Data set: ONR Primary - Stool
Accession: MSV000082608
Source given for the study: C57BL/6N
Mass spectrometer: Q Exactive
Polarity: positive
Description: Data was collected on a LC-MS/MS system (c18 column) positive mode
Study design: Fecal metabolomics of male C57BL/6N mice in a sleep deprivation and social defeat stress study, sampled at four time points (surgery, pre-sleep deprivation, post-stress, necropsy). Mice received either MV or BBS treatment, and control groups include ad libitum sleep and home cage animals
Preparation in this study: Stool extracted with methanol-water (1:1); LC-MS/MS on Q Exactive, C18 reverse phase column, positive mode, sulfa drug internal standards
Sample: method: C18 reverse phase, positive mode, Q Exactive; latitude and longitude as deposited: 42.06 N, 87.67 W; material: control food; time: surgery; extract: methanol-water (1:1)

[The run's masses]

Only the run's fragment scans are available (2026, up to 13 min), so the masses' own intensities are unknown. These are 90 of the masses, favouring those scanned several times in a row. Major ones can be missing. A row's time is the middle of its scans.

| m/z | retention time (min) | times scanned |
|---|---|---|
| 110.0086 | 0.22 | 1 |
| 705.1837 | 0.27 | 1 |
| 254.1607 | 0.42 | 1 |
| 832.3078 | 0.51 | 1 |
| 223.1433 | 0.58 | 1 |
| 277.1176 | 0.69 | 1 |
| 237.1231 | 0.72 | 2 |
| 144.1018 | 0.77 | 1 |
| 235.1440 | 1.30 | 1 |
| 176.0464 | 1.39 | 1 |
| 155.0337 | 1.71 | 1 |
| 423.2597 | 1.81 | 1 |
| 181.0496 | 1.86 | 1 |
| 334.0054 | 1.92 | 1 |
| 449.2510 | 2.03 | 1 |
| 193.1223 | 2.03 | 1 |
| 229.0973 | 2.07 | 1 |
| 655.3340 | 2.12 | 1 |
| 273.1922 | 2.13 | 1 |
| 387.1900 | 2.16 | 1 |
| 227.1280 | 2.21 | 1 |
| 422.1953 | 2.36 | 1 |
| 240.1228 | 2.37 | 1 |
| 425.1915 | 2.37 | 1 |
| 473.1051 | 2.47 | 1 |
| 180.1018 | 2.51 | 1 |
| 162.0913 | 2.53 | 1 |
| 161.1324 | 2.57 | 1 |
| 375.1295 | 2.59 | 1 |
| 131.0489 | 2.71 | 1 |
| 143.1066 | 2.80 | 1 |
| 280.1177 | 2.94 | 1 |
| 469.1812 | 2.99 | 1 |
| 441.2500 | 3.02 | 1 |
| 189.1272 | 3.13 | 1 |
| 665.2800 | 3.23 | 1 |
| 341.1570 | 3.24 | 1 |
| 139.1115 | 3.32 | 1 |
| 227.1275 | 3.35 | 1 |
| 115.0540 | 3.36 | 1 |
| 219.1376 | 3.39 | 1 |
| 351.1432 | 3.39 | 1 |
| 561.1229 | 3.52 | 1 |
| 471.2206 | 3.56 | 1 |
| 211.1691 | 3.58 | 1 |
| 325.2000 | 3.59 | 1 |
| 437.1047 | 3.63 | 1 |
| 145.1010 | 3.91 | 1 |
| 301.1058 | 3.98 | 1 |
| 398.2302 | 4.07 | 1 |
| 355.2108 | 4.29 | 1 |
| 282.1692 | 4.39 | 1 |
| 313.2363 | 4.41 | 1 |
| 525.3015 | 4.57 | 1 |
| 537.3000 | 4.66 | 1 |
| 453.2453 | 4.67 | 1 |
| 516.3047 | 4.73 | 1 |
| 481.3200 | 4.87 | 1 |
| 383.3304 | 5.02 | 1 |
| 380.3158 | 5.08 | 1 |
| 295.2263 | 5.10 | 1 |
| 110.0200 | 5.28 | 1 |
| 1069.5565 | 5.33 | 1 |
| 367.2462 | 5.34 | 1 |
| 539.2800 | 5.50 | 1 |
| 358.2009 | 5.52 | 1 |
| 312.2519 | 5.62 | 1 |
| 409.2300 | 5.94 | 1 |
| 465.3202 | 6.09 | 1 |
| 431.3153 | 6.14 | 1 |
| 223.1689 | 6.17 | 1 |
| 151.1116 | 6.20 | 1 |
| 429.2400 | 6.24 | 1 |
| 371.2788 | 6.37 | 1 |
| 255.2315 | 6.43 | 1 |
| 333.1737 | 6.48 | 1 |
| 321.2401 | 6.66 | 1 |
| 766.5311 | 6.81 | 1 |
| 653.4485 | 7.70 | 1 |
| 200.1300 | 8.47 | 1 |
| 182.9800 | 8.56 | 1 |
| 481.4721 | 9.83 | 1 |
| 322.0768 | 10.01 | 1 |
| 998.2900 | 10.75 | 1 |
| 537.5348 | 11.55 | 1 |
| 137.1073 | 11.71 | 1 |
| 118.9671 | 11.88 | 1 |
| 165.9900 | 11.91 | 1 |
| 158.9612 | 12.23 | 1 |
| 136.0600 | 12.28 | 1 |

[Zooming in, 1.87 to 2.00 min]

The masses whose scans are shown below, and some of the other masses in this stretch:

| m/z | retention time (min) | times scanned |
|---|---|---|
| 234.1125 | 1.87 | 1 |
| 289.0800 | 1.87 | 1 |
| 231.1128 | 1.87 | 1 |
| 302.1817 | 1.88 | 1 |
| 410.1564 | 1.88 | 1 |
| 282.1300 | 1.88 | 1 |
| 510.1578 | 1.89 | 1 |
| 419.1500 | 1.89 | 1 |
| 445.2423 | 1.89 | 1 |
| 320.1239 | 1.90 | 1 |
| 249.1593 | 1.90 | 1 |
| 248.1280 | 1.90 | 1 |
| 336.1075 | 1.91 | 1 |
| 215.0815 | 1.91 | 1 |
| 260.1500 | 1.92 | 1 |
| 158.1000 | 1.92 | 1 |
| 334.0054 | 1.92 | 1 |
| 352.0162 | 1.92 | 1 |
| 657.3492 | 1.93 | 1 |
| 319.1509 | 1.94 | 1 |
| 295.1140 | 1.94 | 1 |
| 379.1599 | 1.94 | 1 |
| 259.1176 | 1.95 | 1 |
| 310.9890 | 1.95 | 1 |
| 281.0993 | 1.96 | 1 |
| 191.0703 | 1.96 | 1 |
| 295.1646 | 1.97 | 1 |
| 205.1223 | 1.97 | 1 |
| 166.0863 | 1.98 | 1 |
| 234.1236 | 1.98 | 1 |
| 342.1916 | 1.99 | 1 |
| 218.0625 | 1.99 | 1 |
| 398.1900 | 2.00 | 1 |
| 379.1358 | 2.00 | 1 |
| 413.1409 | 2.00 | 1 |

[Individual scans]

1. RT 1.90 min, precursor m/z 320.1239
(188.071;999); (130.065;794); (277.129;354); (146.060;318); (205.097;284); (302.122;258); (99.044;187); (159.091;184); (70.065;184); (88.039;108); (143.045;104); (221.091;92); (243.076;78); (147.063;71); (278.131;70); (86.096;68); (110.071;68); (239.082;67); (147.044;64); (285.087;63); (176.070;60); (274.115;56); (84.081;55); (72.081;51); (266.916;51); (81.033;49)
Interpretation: Tentatively aspartyltryptophan, NC(CC(=O)O)C(=O)NC(Cc1c[nH]c2ccccc12)C(=O)O or a related isomer (C15H17N3O5, [M+H]+). Likely class: Carboxylic acids and derivatives.
Peaks: 70.065 C4H8N+; 72.081 C4H10N+; 81.033 C5H5O+; 84.081 C5H10N+; 86.096 C5H12N+; 88.039 C3H6NO2+; 99.044 C5H7O2+; 110.071 C5H8N3+; 130.065 C9H8N+ (C6H10N2O5 lost); 143.045 C5H7N2O3+ (C10H11NO2 lost); 146.060 C9H8NO+ (C6H10N2O4 lost); 147.044 C9H7O2+ (C6H11N3O3 lost); 159.091 C10H11N2+ (C5H7NO5 lost); 176.070 C10H10NO2+ (C5H8N2O3 lost); 188.071 C11H10NO2+ (C4H8N2O3 lost); 205.097 C11H13N2O2+ (C4H5NO3 lost); 239.082 C14H11N2O2+; 243.076 C13H11N2O3+ (C2H7NO2 lost); 285.087 C15H13N2O4+ (H2O + NH3 lost)

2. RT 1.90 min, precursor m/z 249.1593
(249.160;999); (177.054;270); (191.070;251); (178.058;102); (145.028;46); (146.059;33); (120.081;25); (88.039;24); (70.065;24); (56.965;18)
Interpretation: C14H21N2O2+; most likely C14H20N2O2 as [M+H]+. No structure assigned.

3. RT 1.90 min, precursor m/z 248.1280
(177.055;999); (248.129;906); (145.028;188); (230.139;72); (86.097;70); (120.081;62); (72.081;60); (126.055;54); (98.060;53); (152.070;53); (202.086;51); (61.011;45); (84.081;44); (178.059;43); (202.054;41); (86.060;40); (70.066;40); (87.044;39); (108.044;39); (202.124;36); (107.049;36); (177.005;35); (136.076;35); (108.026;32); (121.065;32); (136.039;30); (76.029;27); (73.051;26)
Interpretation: Composition C14H18NO3+; not identified further.
Peaks: 72.081 C4H10N+ (C10H8O3 lost); 84.081 C5H10N+ (C9H8O3 lost); 86.060 C4H8NO+ (C10H10O2 lost); 86.097 C5H12N+ (C9H6O3 lost); 98.060 C5H8NO+ (C9H10O2 lost); 120.081 C8H10N+ (C6H8O3 lost); 126.055 C6H8NO2+ (C8H10O lost); 145.028 C9H5O2+ (C5H13NO lost); 152.070 C8H10NO2+ (C6H8O lost); 177.055 C10H9O3+ (C4H9N lost); 202.086 C12H12NO2+ (C2H6O lost); 248.129 C14H18NO3+ precursor

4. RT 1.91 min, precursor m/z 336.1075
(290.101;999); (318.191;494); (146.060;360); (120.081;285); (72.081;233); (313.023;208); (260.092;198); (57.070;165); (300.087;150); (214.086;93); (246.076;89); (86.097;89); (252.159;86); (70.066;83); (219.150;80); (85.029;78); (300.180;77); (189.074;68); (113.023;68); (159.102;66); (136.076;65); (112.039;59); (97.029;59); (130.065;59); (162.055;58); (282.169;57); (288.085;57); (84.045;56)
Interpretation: Ion formula probably C16H18NO7+.
Peaks: 57.070 C4H9+; 70.066 C4H8N+; 72.081 C4H10N+; 84.045 C4H6NO+; 85.029 C4H5O2+; 86.097 C5H12N+; 97.029 C5H5O2+; 112.039 C5H6NO2+; 113.023 C5H5O3+; 120.081 C8H10N+; 130.065 C9H8N+; 136.076 C8H10NO+; 146.060 C9H8NO+ (C7H10O6 lost); 162.055 C9H8NO2+ (C7H10O5 lost); 214.086 C13H12NO2+ (C3H6O5 lost); 246.076 C13H12NO4+ (C3H6O3 lost); 260.092 C14H14NO4+ (C2H4O3 lost); 290.101 C15H16NO5+ (CH2O2 lost); 300.087 C16H14NO5+ (2 H2O lost)

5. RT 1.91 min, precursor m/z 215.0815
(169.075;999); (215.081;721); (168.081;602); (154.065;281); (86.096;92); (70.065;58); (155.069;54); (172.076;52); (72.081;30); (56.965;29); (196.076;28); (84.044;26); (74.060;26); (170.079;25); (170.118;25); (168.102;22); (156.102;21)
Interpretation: C12H11N2O2+; most likely C12H10N2O2 as [M+H]+. No structure assigned.
Peaks: 154.065 C11H8N+ (CH3NO2 lost); 169.075 C11H9N2+ (CH2O2 lost); 172.076 C11H10NO+ (HNCO lost); 215.081 C12H11N2O2+ precursor
Possible structures for C12H10N2O2 [M+H]+ (probability): 4,9-dihydro-3H-pyrido[3,4-b]indole-3-carboxylic acid, O=C(O)C1Cc2c([nH]c3ccccc23)C=N1 49%; other 51%

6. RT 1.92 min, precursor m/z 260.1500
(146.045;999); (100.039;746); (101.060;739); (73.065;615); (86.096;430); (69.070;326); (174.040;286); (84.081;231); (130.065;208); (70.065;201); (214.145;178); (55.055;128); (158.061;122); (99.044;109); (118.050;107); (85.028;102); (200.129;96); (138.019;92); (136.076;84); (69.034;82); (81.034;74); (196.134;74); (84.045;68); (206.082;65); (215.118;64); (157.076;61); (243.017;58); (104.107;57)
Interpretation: Ion formula probably C12H22NO5+.
Peaks: 55.055 C4H7+; 69.034 C4H5O+ (C8H17NO4 lost); 69.070 C5H9+ (C7H13NO5 lost); 70.065 C4H8N+ (C8H14O5 lost); 73.065 C4H9O+ (C8H13NO4 lost); 81.034 C5H5O+ (C7H17NO4 lost); 84.045 C4H6NO+ (C8H16O4 lost); 84.081 C5H10N+ (C7H12O5 lost); 85.028 C4H5O2+ (C8H17NO3 lost); 86.096 C5H12N+ (C7H10O5 lost); 99.044 C5H7O2+ (C7H15NO3 lost); 100.039 C4H6NO2+ (C8H16O3 lost); 101.060 C5H9O2+ (C7H13NO3 lost); 104.107 C5H14NO+ (C7H8O4 lost); 118.050 C4H8NO3+ (C8H14O2 lost); 130.065 C9H8N+; 136.076 C8H10NO+; 138.019 C6H4NO3+; 146.045 C5H8NO4+ (C7H14O lost); 174.040 C6H8NO5+ (C6H14 lost); 196.134 C11H18NO2+ (CH2O2 + H2O lost)

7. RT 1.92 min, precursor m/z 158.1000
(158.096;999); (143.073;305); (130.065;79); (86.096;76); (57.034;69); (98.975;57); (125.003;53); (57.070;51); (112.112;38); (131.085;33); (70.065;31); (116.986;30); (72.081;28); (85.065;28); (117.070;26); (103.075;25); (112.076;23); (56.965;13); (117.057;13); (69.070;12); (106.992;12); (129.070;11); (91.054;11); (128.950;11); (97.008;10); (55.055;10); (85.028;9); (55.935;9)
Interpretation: Fragments with one fitting formula: 112.112 C7H14N+, 86.096 C5H12N+, 72.081 C4H10N+, 70.065 C4H8N+, 57.070 C4H9+. Commonly read as 86.096 (leucine or isoleucine immonium), though other structures fit.

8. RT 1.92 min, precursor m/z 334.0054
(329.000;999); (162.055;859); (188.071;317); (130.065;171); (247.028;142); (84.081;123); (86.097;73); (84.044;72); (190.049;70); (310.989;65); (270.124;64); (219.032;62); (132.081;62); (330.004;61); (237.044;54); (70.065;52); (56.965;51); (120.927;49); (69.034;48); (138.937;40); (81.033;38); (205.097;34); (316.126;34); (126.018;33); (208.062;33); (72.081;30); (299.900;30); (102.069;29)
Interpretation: Fragments with one fitting formula: 132.081 C9H10N+, 130.065 C9H8N+, 86.097 C5H12N+, 84.081 C5H10N+, 84.044 C4H6NO+, 70.065 C4H8N+. Commonly read as 130.065 (indole methylene), though other structures fit.

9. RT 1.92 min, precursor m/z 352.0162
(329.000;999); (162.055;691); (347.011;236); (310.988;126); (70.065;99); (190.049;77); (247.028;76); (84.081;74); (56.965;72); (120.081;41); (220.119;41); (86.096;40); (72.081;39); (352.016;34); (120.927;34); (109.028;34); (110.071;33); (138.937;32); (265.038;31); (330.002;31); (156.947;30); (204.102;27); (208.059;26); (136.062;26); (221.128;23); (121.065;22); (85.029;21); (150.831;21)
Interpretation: Fragments with one fitting formula: 84.081 C5H10N+, 70.065 C4H8N+.

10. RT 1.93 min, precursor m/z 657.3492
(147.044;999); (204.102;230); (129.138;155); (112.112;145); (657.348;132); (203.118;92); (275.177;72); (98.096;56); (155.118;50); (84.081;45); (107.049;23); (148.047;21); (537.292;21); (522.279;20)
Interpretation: Ion formula probably C34H49N4O9+.
Peaks: 84.081 C5H10N+; 98.096 C6H12N+; 112.112 C7H14N+; 129.138 C7H17N2+; 147.044 C9H7O2+; 155.118 C8H15N2O+; 203.118 C12H15N2O+; 204.102 C12H14NO2+; 657.348 C34H49N4O9+ precursor
Possible structures for C34H48N4O9 [M+H]+ (probability): O=C1CC(c2ccc(O)cc2)NCCCNCCCCN(C(=O)C=Cc2ccc(OC3OC(CO)C(O)C(O)C3O)cc2)CCCN1 (in silico) 11%; O=C1CC(c2ccc(OC3OC(CO)C(O)C(O)C3O)cc2)NCCCNCCCCN(C(=O)C=Cc2ccc(O)cc2)CCCN1 (in silico) 3%; other 86%

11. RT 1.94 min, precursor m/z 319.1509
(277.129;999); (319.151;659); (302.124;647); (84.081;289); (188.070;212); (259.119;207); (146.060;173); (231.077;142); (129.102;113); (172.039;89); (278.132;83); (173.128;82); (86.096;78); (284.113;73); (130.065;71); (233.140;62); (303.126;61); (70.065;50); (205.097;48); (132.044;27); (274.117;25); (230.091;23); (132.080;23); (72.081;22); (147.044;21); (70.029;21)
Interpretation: Ion formula probably C14H19N6O3+. A better scan would help confirm this.
Peaks: 70.065 C4H8N+; 84.081 C5H10N+; 86.096 C5H12N+; 129.102 C6H13N2O+ (C8H6N4O2 lost); 130.065 C9H8N+ (C5H11N5O3 lost); 146.060 C9H8NO+ (C5H11N5O2 lost); 172.039 C10H6NO2+ (C4H13N5O lost); 188.070 C11H10NO2+ (C3H9N5O lost); 205.097 C11H13N2O2+ (C3H6N4O lost); 231.077 C12H11N2O3+ (C2H8N4 lost); 233.140 C12H17N4O+ (C2H2N2O2 lost); 259.119 C13H15N4O2+ (CH4N2O lost); 277.129 C13H17N4O3+ (CH2N2 lost); 284.113 C14H14N5O2+ (H2O + NH3 lost); 302.124 C14H16N5O3+ (NH3 lost); 319.151 C14H19N6O3+ precursor

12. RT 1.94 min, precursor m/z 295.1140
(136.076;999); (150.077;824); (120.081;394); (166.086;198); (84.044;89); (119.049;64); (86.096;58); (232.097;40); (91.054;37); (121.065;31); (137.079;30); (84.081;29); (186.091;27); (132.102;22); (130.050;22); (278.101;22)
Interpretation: C11H15N6O4+; most likely C11H14N6O4 as [M+H]+. No structure assigned. A better scan would help confirm this.
Peaks: 84.044 C4H6NO+; 86.096 C5H12N+; 120.081 C8H10N+ (C3H5N5O4 lost); 136.076 C8H10NO+ (C3H5N5O3 lost); 150.077 C6H8N5+ (C5H7NO4 lost)
Possible structures for C11H14N6O4 [M+H]+ (probability): COC(=O)C(NC(=O)Nc1ncnc2nc[nH]c12)C(C)O (in silico) 17%; other 83%

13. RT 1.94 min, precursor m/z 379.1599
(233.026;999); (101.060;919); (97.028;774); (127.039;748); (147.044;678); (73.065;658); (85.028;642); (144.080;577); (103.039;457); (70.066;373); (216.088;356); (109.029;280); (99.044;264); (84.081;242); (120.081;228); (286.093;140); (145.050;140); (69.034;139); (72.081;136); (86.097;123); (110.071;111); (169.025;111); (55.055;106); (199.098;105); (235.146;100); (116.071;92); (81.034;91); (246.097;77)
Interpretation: Losses from the precursor: C6H12O6 to 199.098, C12H20O10 to 55.055. Fragments with one fitting formula: 145.050 C6H9O4+, 144.080 C10H10N+, 127.039 C6H7O3+, 120.081 C8H10N+, 116.071 C5H10NO2+, 110.071 C5H8N3+, 109.029 C6H5O2+, 103.039 C4H7O3+, 101.060 C5H9O2+, 99.044 C5H7O2+, 97.028 C5H5O2+, 86.097 C5H12N+, 85.028 C4H5O2+, 84.081 C5H10N+, 81.034 C5H5O+, 73.065 C4H9O+, 72.081 C4H10N+, 70.066 C4H8N+, 69.034 C4H5O+, 55.055 C4H7+. Commonly read as 120.081 (phenylalanine immonium), 84.081 (lysine or pipecolate immonium), 70.066 (proline immonium), though other structures fit.

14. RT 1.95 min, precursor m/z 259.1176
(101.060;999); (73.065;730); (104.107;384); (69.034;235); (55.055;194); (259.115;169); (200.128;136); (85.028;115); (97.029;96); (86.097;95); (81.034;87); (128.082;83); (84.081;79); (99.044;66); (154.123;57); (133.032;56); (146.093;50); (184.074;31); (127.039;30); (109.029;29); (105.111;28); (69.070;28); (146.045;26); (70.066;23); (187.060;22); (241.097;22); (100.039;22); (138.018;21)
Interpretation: Tentative formulas, best first: C13H15N4O2+ 0.09. Fragments with one fitting formula: 154.123 C9H16NO+, 128.082 C5H10N3O+, 104.107 C5H14NO+, 101.060 C5H9O2+, 99.044 C5H7O2+, 97.029 C5H5O2+, 86.097 C5H12N+, 85.028 C4H5O2+, 84.081 C5H10N+, 81.034 C5H5O+, 73.065 C4H9O+, 69.034 C4H5O+, 55.055 C4H7+. Commonly read as 104.107 (choline), though other structures fit.

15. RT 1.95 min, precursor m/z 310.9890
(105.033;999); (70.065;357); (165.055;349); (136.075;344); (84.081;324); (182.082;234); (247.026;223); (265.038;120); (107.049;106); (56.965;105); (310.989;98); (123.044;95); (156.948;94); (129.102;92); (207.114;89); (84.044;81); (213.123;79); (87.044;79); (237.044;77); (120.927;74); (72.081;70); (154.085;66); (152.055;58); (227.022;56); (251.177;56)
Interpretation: Fragments with one fitting formula: 107.049 C7H7O+, 87.044 C4H7O2+, 84.081 C5H10N+, 84.044 C4H6NO+, 72.081 C4H10N+, 70.065 C4H8N+. Commonly read as 84.081 (lysine or pipecolate immonium), 70.065 (proline immonium), though other structures fit.

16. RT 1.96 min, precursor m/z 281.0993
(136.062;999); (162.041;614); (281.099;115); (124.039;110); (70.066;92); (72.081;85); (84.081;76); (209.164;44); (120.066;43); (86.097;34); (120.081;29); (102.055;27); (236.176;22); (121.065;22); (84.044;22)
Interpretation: C10H13N6O4+; most likely C10H12N6O4 as [M+H]+. No structure assigned.
Peaks: 70.066 C4H8N+; 72.081 C4H10N+; 84.081 C5H10N+ (C5H3N5O4 lost); 120.066 C4H10NO3+ (C6H3N5O lost); 124.039 C6H6NO2+ (C4H7N5O2 lost); 136.062 C5H6N5+ (C5H7NO4 lost); 162.041 C6H4N5O+ (C4H9NO3 lost); 281.099 C10H13N6O4+ precursor
Possible structures for C10H12N6O4 [M+H]+ (probability): 3-hydroxy-2-(7H-purin-6-ylcarbamoylamino)butanoic acid, CC(O)C(NC(=O)Nc1ncnc2nc[nH]c12)C(=O)O 44%; other 56%

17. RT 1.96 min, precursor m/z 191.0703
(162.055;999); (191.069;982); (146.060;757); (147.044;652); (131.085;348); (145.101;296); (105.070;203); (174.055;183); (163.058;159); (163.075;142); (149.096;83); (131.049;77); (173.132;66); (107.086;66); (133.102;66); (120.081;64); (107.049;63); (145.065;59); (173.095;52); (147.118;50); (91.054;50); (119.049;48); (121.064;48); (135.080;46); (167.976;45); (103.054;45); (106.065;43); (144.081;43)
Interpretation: Ion formula probably C11H11O3+.

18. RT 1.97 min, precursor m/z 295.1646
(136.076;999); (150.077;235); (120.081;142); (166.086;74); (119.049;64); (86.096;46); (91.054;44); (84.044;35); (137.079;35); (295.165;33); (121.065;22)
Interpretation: H-Tyr-Leu-OH, C15H22N2O4, [M+H]+, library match (level 2). SMILES O=C(NC(CC(C)C)C(=O)O)C(N)Cc1ccc(O)cc1 Isomers are not excluded.
Peaks: 84.044 C4H6NO+; 86.096 C5H12N+; 91.054 C7H7+; 119.049 C8H7O+ (C7H16N2O3 lost); 120.081 C8H10N+ (C7H13NO4 lost); 121.065 C8H9O+ (C7H14N2O3 lost); 136.076 C8H10NO+ (C7H13NO3 lost); 166.086 C9H12NO2+ (C6H11NO2 lost); 295.165 C15H23N2O4+ precursor

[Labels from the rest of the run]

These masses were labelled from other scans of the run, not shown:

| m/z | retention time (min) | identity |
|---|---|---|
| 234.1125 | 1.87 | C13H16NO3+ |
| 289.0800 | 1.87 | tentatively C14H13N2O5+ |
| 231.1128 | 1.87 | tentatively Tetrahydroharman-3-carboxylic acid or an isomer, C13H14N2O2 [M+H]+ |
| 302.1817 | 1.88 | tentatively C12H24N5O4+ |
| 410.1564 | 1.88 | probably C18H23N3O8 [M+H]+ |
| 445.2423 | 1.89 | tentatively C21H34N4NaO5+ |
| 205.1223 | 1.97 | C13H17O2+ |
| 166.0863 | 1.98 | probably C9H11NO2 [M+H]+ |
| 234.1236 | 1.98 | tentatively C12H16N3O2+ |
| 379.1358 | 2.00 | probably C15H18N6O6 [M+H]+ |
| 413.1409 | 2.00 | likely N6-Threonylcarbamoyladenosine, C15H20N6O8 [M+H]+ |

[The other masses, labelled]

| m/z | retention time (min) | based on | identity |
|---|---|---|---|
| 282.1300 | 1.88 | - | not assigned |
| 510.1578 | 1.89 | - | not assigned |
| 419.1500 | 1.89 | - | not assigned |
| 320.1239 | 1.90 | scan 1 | tentatively aspartyltryptophan or an isomer, C15H17N3O5 [M+H]+ |
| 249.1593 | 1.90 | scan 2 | probably C14H20N2O2 [M+H]+ |
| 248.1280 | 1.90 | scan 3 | C14H18NO3+ |
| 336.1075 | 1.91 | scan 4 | tentatively C16H18NO7+ |
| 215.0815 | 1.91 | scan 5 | probably C12H10N2O2 [M+H]+ |
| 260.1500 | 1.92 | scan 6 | tentatively C12H22NO5+ |
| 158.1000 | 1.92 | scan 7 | not assigned |
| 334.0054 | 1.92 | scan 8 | not assigned |
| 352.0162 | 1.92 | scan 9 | not assigned |
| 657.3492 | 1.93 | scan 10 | tentatively C34H49N4O9+ |
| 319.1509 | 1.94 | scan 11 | tentatively C14H19N6O3+ |
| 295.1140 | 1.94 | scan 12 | probably C11H14N6O4 [M+H]+ |
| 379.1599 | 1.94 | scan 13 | not assigned |
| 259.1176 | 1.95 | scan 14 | not assigned |
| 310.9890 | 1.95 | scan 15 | not assigned |
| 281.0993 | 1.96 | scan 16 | probably C10H12N6O4 [M+H]+ |
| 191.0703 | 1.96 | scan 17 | tentatively C11H11O3+ |
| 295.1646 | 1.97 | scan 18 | putatively H-Tyr-Leu-OH or an isomer, C15H22N2O4 [M+H]+ |
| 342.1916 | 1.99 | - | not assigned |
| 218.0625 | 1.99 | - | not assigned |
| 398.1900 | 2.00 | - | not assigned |